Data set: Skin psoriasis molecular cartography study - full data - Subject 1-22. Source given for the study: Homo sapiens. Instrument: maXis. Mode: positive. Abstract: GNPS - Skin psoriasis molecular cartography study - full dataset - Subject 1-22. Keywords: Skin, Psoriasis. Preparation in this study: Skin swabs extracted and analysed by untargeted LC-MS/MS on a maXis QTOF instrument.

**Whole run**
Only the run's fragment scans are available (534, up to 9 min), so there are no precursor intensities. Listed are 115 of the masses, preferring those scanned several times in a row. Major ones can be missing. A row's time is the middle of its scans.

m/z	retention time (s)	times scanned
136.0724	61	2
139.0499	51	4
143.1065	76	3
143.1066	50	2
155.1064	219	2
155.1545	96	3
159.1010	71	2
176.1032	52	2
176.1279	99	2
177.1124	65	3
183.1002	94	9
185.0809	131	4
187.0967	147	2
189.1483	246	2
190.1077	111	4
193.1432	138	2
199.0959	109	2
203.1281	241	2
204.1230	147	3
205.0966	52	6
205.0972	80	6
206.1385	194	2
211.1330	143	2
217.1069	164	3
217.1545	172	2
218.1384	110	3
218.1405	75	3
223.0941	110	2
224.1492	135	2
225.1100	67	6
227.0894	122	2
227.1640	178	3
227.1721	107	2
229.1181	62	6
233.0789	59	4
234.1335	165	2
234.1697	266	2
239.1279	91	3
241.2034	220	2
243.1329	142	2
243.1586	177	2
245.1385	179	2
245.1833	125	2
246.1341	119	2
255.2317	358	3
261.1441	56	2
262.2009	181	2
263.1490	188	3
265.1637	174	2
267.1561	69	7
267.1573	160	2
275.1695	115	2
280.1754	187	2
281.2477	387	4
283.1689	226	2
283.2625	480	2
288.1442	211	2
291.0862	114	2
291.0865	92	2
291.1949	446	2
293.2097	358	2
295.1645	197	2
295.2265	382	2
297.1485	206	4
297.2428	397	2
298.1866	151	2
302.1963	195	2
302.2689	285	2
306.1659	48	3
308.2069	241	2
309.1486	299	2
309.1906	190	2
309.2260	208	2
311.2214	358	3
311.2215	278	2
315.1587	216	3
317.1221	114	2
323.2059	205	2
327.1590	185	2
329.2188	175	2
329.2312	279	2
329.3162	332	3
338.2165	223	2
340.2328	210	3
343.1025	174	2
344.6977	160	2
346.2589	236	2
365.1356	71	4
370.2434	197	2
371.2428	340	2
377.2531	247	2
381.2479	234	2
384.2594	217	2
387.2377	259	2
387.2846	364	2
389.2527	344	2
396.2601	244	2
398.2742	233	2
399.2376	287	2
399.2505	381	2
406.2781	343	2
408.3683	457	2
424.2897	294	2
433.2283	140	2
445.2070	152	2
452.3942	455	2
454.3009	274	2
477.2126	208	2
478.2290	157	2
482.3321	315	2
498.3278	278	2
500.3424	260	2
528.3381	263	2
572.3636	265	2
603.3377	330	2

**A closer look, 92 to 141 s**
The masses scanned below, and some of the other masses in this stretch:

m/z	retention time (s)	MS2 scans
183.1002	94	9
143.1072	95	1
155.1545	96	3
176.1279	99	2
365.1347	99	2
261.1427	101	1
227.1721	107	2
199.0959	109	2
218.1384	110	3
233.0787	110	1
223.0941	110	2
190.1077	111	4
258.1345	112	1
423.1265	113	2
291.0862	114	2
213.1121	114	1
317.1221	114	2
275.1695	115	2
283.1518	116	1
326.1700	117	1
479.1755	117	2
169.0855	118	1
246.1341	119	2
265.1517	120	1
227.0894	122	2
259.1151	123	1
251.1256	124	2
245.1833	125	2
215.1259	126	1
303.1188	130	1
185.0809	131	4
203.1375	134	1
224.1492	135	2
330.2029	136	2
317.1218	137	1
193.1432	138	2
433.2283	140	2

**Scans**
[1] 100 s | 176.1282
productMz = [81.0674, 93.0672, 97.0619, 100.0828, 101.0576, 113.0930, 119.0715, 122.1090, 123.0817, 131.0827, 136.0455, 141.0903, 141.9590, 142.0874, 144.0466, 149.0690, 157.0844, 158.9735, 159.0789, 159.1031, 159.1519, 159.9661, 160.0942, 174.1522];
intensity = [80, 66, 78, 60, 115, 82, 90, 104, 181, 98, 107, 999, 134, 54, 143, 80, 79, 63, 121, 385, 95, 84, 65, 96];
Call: Composition C8H18NO3+; not identified further.

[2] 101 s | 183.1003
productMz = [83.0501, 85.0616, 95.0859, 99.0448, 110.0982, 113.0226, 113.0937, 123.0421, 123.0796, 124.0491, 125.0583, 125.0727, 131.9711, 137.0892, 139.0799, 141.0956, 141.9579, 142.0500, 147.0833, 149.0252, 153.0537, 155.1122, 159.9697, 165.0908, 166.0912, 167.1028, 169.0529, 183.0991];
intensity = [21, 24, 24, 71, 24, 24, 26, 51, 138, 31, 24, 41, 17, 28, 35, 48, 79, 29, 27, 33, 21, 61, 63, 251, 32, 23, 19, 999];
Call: Neutral losses: H2O to 165.0908, C2H4O2 to 123.0796. Fragments with one fitting formula: 99.0448 C5H7O2+, 95.0859 C7H11+.

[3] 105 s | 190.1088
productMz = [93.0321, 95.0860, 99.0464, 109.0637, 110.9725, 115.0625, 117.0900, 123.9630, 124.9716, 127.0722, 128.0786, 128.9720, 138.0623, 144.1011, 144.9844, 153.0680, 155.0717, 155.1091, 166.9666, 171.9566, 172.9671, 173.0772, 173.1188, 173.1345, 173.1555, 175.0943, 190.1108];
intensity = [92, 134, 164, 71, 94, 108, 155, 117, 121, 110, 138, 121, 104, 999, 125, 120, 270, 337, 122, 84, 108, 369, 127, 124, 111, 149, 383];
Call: Ion formula probably C8H16NO4+. This scan alone may not settle the call. Much of the strong signal is not assigned to this ion.

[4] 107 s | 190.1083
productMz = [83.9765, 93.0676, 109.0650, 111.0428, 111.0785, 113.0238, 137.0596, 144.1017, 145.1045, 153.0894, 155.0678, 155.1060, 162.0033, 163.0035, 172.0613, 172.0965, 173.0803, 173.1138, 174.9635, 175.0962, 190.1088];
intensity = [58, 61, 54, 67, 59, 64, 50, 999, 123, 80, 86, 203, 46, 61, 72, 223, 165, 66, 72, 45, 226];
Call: Ion formula probably C8H16NO4+.
Assigned peaks:
109.0650 C7H9O+
111.0428 C6H7O2+
113.0238 C5H5O3+
137.0596 C8H9O2+
144.1017 C7H14NO2+
172.0965 C8H14NO3+
173.0803 C8H13O4+
190.1088 C8H16NO4+ precursor

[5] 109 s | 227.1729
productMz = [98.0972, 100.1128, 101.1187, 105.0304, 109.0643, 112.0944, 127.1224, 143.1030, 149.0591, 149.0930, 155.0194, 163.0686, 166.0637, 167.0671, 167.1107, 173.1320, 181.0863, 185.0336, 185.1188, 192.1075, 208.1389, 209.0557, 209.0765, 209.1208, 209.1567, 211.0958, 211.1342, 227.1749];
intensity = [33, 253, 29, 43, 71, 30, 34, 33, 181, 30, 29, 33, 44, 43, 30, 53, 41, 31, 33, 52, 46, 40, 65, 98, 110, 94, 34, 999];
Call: Fragments with one fitting formula: 127.1224 C7H15N2+, 100.1128 C6H14N+.

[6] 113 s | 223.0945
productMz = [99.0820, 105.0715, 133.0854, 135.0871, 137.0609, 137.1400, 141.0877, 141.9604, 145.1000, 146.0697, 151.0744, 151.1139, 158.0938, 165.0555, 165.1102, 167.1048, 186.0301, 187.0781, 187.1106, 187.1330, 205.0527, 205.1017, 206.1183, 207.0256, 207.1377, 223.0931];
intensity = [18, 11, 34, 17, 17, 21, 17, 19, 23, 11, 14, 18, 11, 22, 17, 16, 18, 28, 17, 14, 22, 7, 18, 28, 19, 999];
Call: Ion formula probably C10H16NaO4+. This scan alone may not settle the call.

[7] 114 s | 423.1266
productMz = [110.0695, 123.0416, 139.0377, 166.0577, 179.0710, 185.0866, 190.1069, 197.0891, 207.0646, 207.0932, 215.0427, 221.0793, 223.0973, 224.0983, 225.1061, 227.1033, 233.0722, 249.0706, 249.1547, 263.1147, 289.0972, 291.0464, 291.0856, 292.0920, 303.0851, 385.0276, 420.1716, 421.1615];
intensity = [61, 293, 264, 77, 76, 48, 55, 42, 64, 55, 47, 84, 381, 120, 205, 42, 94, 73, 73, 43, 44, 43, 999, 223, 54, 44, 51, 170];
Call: Ion C20H23O10+, likely [M+H]+ of C20H22O10; structure open.
Structure candidates for C20H22O10 [M+H]+, most likely first:
Oc1ccc(C2Oc3cc(OC4OCC(O)C(O)C4O)cc(O)c3CC2O)cc1O 21%
OCC1OC(Oc2cc(O)c3c(c2)OC(c2ccc(O)c(O)c2)C(O)C3)C(O)C1O 5%
none of these 74%
Assigned peaks:
139.0377 C7H7O3+
179.0710 C10H11O3+
207.0646 C11H11O4+
221.0793 C12H13O4+
223.0973 C12H15O4+
291.0856 C15H15O6+
292.0920 C15H16O6+•
303.0851 C16H15O6+

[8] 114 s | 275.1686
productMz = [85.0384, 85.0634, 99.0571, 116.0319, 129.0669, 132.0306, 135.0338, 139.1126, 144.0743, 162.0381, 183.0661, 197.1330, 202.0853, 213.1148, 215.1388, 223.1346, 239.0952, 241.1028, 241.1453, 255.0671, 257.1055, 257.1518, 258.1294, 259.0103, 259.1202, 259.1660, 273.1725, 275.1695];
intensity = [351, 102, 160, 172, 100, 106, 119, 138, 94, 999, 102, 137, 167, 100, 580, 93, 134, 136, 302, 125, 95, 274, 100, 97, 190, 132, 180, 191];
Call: Fragments with one fitting formula: 139.1126 C9H15O+, 85.0384 C3H5N2O+.

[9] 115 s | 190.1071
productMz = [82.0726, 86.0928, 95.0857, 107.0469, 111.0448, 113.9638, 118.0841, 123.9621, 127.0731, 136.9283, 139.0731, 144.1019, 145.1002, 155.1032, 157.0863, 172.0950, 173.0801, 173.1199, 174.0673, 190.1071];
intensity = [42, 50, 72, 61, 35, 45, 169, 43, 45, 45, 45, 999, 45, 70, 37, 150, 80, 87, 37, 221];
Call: Composition C8H16NO4+; not identified further. Likely class: Carboxylic acids and derivatives. This scan alone may not settle the call.
Assigned peaks:
95.0857 C7H11+
144.1019 C7H14NO2+
173.0801 C8H13O4+
190.1071 C8H16NO4+ precursor

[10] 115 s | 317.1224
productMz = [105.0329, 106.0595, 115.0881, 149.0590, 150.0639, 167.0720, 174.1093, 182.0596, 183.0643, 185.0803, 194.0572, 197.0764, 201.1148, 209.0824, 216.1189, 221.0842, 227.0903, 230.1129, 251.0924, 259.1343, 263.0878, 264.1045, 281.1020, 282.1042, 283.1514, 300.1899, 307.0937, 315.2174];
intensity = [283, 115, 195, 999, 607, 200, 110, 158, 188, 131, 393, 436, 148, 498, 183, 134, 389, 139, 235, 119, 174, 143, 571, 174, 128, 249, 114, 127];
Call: Ion formula probably C14H21O8+. This scan alone may not settle the call.

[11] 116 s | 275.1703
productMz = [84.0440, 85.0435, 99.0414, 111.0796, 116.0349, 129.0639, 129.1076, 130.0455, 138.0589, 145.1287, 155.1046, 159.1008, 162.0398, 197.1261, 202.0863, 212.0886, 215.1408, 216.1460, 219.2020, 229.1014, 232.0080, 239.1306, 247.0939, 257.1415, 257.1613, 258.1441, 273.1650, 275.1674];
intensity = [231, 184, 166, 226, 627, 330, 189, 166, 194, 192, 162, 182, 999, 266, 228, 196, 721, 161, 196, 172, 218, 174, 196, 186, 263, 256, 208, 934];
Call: Neutral losses: NH3 to 258.1441. Fragments with one fitting formula: 116.0349 C4H6NO3+, 84.0440 C4H6NO+. Often a marker: 84.0440 (glutamate or glutamine fragment); isomers are possible.

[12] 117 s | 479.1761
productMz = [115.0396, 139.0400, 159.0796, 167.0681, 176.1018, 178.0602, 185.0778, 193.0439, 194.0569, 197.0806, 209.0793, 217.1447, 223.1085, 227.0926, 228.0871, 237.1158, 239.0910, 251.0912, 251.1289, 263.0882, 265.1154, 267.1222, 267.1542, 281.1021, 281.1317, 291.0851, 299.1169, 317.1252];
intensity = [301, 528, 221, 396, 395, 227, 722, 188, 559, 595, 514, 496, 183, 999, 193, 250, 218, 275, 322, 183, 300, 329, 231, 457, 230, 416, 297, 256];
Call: Ion C20H31O13+, likely [M+H]+ of C20H30O13; structure open.
Structure candidates for C20H30O13 [M+H]+, most likely first:
Kelampayoside A, COc1cc(OC2OC(COC3OCC(O)(CO)C3O)C(O)C(O)C2O)cc(OC)c1OC 15%
COc1cc(OC2OC(COC3OCC(O)C(O)C3O)C(O)C(O)C2O)cc(OC)c1OC 6%
COc1cc(OC2OC(COC3OC(CO)C(O)C3O)C(O)C(O)C2O)cc(OC)c1OC 3%
none of these 76%
Assigned peaks:
115.0396 C5H7O3+
139.0400 C7H7O3+
159.0796 C11H11O+
194.0569 C10H10O4+•
197.0806 C10H13O4+
209.0793 C11H13O4+
217.1447 C11H21O4+
227.0926 C11H15O5+
239.0910 C12H15O5+
251.0912 C13H15O5+
251.1289 C14H19O4+
267.1222 C14H19O5+
281.1021 C14H17O6+
317.1252 C14H21O8+

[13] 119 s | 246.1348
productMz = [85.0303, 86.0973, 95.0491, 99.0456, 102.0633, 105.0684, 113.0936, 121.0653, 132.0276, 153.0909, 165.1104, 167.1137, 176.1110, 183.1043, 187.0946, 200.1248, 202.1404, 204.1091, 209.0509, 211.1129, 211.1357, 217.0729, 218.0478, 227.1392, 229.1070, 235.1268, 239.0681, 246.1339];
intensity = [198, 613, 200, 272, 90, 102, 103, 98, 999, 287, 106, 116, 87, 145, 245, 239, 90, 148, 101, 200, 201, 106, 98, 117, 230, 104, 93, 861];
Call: Ion formula probably C11H20NO5+. This scan alone may not settle the call.

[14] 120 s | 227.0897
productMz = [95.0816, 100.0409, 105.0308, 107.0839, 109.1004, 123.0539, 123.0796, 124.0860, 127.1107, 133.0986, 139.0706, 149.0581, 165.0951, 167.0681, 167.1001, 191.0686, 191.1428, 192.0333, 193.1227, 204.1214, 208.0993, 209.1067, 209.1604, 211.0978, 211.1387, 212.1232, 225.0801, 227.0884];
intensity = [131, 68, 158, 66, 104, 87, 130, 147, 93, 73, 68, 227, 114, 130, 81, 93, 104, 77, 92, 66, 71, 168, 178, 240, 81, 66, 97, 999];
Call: Ion formula probably C9H16NaO5+. Another ion of the same compound would help confirm this.

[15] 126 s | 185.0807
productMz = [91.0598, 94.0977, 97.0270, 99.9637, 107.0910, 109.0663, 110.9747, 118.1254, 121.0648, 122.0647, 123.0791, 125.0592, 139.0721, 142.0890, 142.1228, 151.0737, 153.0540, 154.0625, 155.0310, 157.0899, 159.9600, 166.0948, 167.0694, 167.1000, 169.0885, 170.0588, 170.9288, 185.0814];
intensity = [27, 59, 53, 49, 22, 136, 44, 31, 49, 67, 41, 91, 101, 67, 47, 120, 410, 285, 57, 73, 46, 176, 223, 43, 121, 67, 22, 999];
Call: Ion C9H13O4+, likely [M+H]+ of C9H12O4; structure open.

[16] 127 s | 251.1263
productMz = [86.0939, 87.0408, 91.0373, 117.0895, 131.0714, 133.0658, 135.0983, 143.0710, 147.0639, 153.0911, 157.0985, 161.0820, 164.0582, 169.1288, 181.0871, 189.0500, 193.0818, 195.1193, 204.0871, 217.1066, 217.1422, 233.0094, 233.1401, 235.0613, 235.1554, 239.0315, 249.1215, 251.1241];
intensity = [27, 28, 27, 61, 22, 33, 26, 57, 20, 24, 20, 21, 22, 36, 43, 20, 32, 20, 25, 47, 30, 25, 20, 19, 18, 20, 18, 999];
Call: Ion formula probably C12H20NaO4+. This scan alone may not settle the call.

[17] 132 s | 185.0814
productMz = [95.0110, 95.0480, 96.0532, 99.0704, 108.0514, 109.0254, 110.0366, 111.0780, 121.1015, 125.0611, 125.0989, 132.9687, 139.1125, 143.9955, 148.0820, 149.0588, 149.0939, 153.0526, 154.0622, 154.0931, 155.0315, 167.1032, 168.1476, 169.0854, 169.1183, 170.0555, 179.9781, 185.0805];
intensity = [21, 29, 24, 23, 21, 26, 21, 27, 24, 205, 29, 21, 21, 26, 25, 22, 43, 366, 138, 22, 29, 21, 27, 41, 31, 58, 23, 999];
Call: Composition C9H13O4+; not identified further. This scan alone may not settle the call.

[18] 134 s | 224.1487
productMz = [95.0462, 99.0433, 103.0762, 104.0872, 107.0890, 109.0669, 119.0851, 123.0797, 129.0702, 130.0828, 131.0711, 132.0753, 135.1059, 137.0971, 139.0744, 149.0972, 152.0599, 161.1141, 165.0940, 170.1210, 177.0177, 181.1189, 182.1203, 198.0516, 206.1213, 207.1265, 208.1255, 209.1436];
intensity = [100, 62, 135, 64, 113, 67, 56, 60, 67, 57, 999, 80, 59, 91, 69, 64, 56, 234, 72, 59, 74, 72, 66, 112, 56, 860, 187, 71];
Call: Ion formula probably C9H22NO5+. Another ion of the same compound would help confirm this.

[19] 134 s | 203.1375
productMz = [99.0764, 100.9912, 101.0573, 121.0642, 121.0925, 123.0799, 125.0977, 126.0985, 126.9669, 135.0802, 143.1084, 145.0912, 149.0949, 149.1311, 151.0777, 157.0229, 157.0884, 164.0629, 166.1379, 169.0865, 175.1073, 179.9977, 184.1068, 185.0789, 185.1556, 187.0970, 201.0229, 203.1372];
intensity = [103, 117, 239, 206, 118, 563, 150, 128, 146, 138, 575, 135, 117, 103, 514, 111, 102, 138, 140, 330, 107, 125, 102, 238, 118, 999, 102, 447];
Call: Ion formula probably C9H19N2O3+. This spectrum alone may not be enough to confirm it. Much of the strong signal is not assigned to this ion.

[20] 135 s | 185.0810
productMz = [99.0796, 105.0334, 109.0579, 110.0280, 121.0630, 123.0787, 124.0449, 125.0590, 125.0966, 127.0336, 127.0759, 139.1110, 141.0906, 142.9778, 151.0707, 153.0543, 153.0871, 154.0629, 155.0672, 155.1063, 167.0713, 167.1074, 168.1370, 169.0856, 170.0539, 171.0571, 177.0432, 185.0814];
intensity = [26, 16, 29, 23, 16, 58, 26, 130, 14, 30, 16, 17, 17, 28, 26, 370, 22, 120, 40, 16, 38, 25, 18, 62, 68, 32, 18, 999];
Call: Ion C9H13O4+, likely [M+H]+ of C9H12O4; structure open.
Assigned peaks:
99.0796 C6H11O+
105.0334 C7H5O+
125.0590 C7H9O2+
127.0759 C7H11O2+
141.0906 C8H13O2+
153.0543 C8H9O3+
154.0629 C8H10O3+•
167.0713 C9H11O3+
185.0814 C9H13O4+ precursor

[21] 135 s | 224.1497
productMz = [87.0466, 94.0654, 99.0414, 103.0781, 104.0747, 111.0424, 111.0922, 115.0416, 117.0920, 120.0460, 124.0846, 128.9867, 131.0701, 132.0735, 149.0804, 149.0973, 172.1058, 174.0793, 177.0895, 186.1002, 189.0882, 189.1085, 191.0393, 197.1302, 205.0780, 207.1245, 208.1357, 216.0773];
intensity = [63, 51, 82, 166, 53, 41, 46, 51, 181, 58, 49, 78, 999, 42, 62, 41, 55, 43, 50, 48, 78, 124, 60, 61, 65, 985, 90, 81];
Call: Ion formula probably C9H22NO5+. Another ion of the same compound would help confirm this.

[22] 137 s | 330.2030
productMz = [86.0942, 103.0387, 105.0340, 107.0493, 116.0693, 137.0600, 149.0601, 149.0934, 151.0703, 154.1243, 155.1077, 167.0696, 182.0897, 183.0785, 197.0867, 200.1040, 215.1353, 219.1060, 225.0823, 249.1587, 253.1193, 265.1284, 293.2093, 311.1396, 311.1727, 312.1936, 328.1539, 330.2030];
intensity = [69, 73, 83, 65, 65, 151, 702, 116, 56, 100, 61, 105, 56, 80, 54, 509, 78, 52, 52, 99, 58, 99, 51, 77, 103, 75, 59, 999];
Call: Ion formula probably C18H29NNaO3+.
Structure candidates for C18H29NO3 [M+Na]+, most likely first:
Dihydrocapsaicin, COc1cc(CNC(=O)CCCCCCC(C)C)ccc1O 26%
n-vanillyldecanamide, CCCCCCCCCC(=O)NCc1ccc(O)c(OC)c1 5%
none of these 69%
Assigned peaks:
103.0387 C4H7O3+
105.0340 C7H5O+
107.0493 C7H7O+
116.0693 C5H10NO2+
137.0600 C8H9O2+
149.0601 C9H9O2+
149.0934 C8H14NaO+
155.1077 C9H15O2+
167.0696 C9H11O3+
183.0785 C11H12NaO+
200.1040 C11H15NNaO+
293.2093 C18H29O3+
312.1936 C18H27NNaO2+
330.2030 C18H29NNaO3+ precursor

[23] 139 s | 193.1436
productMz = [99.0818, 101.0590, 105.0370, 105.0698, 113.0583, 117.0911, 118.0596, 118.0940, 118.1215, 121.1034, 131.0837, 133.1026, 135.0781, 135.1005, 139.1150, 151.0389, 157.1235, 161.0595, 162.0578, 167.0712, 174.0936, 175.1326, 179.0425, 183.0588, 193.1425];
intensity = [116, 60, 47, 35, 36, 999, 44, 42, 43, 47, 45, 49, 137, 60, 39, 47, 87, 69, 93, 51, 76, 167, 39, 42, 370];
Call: Ion C9H21O4+, likely [M+H]+ of C9H20O4; structure open.
Assigned peaks:
101.0590 C5H9O2+
117.0911 C6H13O2+
135.1005 C6H15O3+
175.1326 C9H19O3+
193.1425 C9H21O4+ precursor

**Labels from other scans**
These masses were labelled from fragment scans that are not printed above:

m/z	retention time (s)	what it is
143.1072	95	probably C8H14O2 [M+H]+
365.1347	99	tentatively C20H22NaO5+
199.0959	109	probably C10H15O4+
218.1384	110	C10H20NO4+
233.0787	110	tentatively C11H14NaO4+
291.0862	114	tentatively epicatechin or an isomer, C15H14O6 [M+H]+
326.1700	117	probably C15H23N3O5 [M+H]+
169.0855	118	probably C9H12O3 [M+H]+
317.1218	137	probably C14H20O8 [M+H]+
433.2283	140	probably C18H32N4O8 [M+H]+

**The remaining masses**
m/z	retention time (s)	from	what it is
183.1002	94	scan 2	unassigned
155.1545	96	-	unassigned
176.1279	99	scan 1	probably C8H18NO3+
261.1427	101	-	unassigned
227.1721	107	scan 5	unassigned
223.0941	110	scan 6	tentatively C10H16NaO4+
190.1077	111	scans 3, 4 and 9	tentatively C8H16NO4+ (the spectrum may be mixed)
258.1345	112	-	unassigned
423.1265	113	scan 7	probably C20H22O10 [M+H]+
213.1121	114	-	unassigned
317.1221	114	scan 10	tentatively C14H21O8+
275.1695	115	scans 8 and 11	unassigned
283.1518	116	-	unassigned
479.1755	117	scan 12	probably C20H30O13 [M+H]+
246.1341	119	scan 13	tentatively C11H20NO5+
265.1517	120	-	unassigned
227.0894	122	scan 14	tentatively C9H16NaO5+
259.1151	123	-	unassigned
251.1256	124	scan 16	tentatively C12H20NaO4+
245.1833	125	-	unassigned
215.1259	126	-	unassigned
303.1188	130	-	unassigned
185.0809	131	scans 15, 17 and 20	probably C9H12O4 [M+H]+
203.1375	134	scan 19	tentatively C9H19N2O3+ (the spectrum may be mixed)
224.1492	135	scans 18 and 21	tentatively C9H22NO5+
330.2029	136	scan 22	tentatively C18H29NNaO3+
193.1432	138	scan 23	probably C9H20O4 [M+H]+